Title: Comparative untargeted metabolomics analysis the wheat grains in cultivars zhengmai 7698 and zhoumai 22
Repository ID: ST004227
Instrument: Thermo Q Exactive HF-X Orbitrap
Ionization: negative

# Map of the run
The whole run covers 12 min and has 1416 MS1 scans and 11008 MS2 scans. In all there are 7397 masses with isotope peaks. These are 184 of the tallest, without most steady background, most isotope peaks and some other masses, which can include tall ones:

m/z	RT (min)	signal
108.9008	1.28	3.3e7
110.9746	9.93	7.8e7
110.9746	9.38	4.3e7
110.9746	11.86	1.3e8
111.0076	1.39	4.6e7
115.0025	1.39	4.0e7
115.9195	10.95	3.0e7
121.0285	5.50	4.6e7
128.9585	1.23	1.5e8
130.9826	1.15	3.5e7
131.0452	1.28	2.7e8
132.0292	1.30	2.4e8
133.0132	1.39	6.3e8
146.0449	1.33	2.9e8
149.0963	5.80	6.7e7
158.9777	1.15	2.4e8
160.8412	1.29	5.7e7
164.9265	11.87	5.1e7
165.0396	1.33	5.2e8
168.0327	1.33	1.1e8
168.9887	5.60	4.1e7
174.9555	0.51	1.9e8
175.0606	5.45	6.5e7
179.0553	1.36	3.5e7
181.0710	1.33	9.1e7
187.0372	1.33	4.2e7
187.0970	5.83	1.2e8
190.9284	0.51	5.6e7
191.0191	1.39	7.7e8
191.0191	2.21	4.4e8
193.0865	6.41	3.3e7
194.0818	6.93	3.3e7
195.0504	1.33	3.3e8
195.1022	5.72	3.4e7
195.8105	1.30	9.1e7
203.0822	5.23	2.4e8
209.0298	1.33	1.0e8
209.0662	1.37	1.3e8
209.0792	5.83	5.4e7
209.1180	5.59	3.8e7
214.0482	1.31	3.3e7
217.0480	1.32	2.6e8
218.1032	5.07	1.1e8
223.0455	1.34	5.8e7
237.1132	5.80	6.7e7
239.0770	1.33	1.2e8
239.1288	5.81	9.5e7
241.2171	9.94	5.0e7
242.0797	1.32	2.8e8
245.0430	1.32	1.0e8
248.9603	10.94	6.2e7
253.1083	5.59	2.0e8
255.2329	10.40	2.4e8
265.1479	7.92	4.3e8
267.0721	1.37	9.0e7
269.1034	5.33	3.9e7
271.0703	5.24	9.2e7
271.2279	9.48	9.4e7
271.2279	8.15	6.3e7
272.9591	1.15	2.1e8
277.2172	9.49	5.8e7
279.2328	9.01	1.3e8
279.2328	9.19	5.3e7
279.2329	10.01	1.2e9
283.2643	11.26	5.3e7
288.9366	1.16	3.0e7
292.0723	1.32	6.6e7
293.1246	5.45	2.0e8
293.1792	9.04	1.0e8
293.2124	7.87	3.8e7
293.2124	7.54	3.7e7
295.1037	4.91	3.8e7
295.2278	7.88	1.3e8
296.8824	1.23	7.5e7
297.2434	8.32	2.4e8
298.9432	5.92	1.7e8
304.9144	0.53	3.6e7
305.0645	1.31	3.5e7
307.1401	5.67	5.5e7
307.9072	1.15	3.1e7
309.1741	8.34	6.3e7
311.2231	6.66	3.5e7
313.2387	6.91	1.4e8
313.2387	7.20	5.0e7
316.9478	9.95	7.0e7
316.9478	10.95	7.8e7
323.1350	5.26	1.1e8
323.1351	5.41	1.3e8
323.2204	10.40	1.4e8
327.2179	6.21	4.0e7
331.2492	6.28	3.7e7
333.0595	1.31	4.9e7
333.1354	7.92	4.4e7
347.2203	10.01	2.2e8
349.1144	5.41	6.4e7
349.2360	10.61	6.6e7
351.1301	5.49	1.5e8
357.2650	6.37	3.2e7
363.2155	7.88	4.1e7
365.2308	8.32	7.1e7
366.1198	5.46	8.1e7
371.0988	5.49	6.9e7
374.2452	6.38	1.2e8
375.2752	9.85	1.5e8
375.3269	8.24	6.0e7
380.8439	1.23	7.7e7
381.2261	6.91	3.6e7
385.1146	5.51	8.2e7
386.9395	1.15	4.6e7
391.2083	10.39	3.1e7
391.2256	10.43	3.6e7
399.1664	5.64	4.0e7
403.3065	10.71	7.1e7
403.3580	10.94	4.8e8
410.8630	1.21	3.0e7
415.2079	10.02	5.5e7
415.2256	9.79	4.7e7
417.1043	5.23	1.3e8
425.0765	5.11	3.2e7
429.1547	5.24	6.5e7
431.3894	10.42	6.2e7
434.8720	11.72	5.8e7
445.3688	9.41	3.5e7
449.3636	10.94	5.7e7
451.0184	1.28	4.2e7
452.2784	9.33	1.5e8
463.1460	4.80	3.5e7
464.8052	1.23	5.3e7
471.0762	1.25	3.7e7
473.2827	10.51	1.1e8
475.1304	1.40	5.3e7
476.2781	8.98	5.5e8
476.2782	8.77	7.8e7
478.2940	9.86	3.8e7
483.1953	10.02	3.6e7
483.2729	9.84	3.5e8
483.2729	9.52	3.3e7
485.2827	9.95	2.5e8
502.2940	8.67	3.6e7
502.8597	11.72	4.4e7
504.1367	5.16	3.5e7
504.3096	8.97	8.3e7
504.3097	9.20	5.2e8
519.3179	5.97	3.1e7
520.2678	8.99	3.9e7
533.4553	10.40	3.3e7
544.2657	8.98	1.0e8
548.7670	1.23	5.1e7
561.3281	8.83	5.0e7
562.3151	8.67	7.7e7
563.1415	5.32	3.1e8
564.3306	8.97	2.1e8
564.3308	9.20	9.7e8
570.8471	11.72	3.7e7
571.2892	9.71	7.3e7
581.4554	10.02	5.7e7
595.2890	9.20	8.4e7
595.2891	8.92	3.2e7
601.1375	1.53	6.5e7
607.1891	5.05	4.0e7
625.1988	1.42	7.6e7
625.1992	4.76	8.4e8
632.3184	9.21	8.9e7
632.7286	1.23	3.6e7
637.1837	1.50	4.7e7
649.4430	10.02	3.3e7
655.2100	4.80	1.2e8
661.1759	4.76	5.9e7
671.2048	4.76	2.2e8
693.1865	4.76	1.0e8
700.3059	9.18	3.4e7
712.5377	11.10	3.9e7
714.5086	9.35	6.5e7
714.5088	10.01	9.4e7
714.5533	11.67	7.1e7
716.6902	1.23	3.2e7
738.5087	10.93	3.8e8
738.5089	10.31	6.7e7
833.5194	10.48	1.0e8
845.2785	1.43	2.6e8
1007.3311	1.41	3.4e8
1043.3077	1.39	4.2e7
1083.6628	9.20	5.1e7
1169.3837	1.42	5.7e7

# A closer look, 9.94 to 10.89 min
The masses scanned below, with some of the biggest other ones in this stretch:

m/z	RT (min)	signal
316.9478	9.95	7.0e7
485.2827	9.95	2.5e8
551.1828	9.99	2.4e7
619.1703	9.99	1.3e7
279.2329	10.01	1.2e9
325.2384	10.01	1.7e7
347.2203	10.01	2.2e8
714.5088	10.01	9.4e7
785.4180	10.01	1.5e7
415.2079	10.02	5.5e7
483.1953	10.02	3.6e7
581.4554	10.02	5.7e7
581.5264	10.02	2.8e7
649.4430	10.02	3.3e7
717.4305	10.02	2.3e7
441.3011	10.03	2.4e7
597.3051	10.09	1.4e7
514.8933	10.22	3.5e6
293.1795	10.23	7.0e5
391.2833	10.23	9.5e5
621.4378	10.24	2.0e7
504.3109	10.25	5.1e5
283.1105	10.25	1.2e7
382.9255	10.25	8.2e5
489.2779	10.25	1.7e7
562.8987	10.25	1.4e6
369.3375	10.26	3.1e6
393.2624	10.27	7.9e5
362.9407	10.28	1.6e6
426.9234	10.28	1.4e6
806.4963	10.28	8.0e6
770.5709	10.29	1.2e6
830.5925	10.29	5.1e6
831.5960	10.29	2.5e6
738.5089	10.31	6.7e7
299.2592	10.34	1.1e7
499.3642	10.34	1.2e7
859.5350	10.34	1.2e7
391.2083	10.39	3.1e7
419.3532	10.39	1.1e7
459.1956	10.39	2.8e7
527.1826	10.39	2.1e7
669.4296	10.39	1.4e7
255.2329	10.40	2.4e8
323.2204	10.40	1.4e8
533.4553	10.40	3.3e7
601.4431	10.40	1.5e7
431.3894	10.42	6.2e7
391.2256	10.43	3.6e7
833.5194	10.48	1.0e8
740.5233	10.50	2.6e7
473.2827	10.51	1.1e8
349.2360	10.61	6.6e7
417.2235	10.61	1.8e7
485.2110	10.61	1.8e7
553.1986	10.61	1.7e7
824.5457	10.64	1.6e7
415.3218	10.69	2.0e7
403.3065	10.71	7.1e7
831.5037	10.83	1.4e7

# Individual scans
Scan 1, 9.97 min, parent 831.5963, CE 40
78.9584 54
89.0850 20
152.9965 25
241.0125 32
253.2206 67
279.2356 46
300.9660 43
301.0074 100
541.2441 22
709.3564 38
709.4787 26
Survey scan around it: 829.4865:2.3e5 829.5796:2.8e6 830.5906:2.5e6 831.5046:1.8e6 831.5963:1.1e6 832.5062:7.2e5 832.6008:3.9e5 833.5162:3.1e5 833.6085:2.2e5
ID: Tentative composition C45H85NO10P-. The selected precursor is its M+1 isotope peak. The spectrum may be mixed.

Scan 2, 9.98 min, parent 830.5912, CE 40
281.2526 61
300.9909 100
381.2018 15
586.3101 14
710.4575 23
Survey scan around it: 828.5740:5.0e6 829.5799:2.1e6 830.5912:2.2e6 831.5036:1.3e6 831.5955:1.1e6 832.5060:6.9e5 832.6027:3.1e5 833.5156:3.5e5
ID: Ion formula C45H85NO10P-; adduct and structure open.

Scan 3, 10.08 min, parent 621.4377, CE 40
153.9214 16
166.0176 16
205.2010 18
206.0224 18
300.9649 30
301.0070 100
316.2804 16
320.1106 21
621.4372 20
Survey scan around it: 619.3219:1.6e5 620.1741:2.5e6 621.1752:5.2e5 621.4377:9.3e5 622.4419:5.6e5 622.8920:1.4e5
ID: Ion formula C36H61O8-; adduct and structure open. This scan alone may not settle the call. Much of the strong signal is not assigned to this ion.

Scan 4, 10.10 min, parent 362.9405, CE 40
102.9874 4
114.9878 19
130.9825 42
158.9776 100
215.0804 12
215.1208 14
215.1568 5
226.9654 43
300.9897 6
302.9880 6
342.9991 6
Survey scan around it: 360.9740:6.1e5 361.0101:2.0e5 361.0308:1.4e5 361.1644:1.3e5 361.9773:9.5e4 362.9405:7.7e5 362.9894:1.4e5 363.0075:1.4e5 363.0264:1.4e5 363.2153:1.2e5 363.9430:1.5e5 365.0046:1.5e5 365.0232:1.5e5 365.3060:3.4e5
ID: Likely inorganic or metal-containing ion.

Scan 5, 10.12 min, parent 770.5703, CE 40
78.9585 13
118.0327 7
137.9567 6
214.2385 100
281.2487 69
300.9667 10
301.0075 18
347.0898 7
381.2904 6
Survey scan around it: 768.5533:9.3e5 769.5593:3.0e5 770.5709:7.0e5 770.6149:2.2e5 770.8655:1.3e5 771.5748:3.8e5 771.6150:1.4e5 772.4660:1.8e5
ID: Tentative composition C43H81NO8P-. Much of the strong signal is not assigned to this ion.

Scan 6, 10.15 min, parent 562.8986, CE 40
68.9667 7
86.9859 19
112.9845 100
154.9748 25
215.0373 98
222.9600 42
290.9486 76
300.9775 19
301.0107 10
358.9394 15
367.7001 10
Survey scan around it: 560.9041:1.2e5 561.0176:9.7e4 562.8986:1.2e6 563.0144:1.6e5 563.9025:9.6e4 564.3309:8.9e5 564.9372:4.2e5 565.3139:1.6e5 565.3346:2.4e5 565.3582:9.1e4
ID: Likely inorganic or metal-containing ion.

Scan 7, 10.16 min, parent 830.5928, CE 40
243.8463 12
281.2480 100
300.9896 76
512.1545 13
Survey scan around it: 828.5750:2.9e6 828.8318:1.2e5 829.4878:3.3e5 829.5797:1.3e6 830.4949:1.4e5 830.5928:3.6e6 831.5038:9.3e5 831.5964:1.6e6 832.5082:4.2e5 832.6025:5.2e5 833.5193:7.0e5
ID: Tentative composition C45H85NO10P-. This scan alone may not settle the call.

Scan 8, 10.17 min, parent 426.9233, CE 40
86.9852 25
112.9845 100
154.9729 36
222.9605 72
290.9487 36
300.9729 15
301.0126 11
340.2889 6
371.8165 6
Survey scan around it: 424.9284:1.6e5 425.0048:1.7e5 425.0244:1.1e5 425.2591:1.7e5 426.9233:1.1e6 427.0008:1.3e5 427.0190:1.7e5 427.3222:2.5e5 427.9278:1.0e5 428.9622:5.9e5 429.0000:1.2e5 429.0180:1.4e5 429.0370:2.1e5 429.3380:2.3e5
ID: Likely inorganic or metal-containing ion.

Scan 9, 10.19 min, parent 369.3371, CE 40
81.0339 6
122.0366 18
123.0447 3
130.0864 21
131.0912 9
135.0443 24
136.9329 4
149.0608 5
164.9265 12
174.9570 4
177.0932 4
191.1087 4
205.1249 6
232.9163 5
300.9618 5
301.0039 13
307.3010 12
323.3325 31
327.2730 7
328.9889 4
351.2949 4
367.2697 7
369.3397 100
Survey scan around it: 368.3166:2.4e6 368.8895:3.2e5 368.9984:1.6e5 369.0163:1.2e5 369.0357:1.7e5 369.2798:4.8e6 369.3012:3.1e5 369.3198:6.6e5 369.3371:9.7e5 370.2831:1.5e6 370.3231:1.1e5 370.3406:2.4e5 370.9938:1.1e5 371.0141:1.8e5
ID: Formula: undetermined. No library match. The spectrum may be mixed.

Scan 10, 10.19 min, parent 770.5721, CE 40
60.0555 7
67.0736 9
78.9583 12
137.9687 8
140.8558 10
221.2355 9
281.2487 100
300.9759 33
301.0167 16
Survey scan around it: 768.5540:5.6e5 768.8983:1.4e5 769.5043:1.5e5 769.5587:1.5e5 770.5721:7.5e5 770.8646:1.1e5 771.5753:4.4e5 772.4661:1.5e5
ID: Tentative composition C43H81NO8P-.

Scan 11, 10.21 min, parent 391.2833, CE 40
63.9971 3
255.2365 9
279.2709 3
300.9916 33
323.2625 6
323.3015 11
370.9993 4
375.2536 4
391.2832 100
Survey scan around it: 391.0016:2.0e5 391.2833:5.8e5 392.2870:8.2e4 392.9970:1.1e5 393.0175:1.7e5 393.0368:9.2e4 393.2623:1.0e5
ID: Tentative composition C24H39O4-.

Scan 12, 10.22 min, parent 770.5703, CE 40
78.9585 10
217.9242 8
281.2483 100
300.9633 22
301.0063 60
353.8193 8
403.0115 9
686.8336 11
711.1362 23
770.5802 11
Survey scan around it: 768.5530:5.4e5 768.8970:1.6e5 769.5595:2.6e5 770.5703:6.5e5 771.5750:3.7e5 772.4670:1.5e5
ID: Tentative composition C43H81NO8P-.

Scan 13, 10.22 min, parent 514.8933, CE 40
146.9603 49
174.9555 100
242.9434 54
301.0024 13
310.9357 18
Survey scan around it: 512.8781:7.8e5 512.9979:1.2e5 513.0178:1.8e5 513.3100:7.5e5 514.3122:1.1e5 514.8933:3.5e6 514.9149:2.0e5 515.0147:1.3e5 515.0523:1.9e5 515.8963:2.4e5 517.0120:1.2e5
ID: Likely inorganic or metal-containing ion. This scan alone may not settle the call.

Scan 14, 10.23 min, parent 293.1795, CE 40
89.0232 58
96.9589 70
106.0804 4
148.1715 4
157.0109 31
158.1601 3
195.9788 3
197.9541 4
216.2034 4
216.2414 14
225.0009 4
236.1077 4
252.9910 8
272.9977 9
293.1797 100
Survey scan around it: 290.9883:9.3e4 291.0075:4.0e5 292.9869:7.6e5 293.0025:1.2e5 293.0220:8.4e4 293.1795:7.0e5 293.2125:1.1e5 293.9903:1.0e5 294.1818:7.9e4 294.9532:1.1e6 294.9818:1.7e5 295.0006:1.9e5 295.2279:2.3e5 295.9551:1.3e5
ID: Candidate ion formulas, none certain: C14H29O4S- 0.51. Top candidate: [M-H]- of C14H30O4S. Under C14H29O4S-: peaks explained: 96.9589 HO4S-, 89.0232 C3H5O3-. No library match. The spectrum may be mixed.

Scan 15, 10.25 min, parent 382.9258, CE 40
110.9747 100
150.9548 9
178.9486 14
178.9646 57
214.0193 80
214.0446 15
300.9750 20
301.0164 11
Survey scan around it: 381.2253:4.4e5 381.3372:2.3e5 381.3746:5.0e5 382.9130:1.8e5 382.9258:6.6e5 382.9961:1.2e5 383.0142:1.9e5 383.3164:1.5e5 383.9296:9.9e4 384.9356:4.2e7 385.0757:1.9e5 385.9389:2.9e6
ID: Likely inorganic or metal-containing ion.

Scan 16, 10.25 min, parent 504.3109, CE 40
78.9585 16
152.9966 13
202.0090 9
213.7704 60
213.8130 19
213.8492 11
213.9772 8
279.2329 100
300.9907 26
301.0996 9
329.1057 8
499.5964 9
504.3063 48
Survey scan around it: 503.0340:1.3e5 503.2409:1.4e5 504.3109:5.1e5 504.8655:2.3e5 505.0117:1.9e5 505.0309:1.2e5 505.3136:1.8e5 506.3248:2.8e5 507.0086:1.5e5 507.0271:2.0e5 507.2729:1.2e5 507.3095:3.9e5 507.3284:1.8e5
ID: Tentative composition C25H47NO7P-. Another ion of the same compound would help confirm this. The spectrum may be mixed.

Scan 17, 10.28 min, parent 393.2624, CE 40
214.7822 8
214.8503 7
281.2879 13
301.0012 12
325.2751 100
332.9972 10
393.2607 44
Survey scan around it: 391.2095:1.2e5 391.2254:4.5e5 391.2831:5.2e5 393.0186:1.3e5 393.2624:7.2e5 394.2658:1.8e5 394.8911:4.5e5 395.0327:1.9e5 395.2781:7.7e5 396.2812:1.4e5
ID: Tentative composition C21H38NaO5-. Another ion of the same compound would help confirm this.

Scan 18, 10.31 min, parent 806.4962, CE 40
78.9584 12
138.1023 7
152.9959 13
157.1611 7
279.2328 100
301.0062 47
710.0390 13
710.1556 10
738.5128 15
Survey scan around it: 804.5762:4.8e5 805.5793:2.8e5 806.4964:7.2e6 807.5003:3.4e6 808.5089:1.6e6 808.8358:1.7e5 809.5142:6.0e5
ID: Tentative composition C42H74NNaO10P-. Another ion of the same compound would help confirm this.

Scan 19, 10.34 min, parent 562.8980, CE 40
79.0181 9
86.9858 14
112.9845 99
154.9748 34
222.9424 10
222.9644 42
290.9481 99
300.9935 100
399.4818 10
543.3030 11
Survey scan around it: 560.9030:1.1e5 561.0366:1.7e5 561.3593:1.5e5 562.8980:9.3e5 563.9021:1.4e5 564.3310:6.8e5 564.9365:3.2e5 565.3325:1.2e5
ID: Likely inorganic or metal-containing ion.

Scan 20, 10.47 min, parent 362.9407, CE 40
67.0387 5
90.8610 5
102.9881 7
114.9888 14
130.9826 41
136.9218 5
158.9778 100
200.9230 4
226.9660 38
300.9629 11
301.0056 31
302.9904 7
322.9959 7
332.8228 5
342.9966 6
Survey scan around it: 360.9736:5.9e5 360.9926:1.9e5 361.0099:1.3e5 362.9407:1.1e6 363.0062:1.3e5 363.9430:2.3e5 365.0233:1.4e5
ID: Likely inorganic or metal-containing ion.

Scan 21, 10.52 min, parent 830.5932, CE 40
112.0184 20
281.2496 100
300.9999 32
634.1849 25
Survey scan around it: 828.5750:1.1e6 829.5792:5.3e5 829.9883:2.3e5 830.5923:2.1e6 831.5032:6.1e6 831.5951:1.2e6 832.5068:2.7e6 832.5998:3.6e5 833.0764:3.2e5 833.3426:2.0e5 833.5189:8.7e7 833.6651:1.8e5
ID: Tentative composition C45H85NO10P-.

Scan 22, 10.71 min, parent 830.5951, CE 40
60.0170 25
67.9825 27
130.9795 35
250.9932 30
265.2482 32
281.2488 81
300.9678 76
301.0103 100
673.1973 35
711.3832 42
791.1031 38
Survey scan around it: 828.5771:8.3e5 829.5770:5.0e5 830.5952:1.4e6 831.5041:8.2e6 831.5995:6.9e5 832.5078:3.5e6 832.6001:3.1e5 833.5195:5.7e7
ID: Tentative composition C45H85NO10P-. This scan alone may not settle the call. Much of the strong signal is not assigned to this ion.

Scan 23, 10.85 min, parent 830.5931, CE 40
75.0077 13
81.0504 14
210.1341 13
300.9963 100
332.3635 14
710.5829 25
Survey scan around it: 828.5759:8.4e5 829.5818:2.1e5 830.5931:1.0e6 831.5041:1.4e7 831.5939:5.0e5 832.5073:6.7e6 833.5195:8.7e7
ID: Tentative composition C45H85NO10P-.

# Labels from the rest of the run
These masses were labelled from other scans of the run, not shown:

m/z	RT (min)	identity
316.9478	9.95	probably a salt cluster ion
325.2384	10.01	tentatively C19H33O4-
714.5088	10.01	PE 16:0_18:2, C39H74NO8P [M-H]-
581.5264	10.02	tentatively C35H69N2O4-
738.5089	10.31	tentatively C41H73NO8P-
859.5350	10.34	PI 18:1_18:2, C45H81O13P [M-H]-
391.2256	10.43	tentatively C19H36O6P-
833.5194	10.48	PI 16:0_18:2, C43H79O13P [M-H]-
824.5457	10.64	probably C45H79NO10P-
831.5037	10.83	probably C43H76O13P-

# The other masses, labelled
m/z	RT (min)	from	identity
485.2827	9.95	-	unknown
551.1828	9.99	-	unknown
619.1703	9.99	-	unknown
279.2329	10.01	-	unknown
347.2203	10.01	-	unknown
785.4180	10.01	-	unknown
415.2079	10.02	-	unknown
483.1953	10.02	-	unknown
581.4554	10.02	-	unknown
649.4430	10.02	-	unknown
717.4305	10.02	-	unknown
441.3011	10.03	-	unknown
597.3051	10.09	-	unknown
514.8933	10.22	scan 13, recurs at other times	probably an inorganic or metal-containing ion (perhaps background, or a peak's tail)
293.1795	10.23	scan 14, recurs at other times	unknown (perhaps background, or a peak's tail)
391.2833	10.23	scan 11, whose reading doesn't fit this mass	unknown
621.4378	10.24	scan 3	probably C36H61O8- (the spectrum may be mixed)
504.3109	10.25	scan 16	tentatively C25H47NO7P- (the spectrum may be mixed)
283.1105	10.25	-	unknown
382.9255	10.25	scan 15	probably an inorganic or metal-containing ion
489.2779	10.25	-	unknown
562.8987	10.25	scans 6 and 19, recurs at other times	probably an inorganic or metal-containing ion (perhaps background, or a peak's tail)
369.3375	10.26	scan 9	unknown
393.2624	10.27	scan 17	tentatively C21H38NaO5-
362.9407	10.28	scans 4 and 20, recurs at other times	probably an inorganic or metal-containing ion (perhaps background, or a peak's tail)
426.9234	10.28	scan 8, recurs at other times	probably an inorganic or metal-containing ion (perhaps background, or a peak's tail)
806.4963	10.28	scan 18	tentatively C42H74NNaO10P-
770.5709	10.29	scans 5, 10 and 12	tentatively C43H81NO8P- (the spectrum may be mixed)
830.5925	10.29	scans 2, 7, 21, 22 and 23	probably C45H85NO10P-
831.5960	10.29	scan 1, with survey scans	probably an isotope peak of 830.5925
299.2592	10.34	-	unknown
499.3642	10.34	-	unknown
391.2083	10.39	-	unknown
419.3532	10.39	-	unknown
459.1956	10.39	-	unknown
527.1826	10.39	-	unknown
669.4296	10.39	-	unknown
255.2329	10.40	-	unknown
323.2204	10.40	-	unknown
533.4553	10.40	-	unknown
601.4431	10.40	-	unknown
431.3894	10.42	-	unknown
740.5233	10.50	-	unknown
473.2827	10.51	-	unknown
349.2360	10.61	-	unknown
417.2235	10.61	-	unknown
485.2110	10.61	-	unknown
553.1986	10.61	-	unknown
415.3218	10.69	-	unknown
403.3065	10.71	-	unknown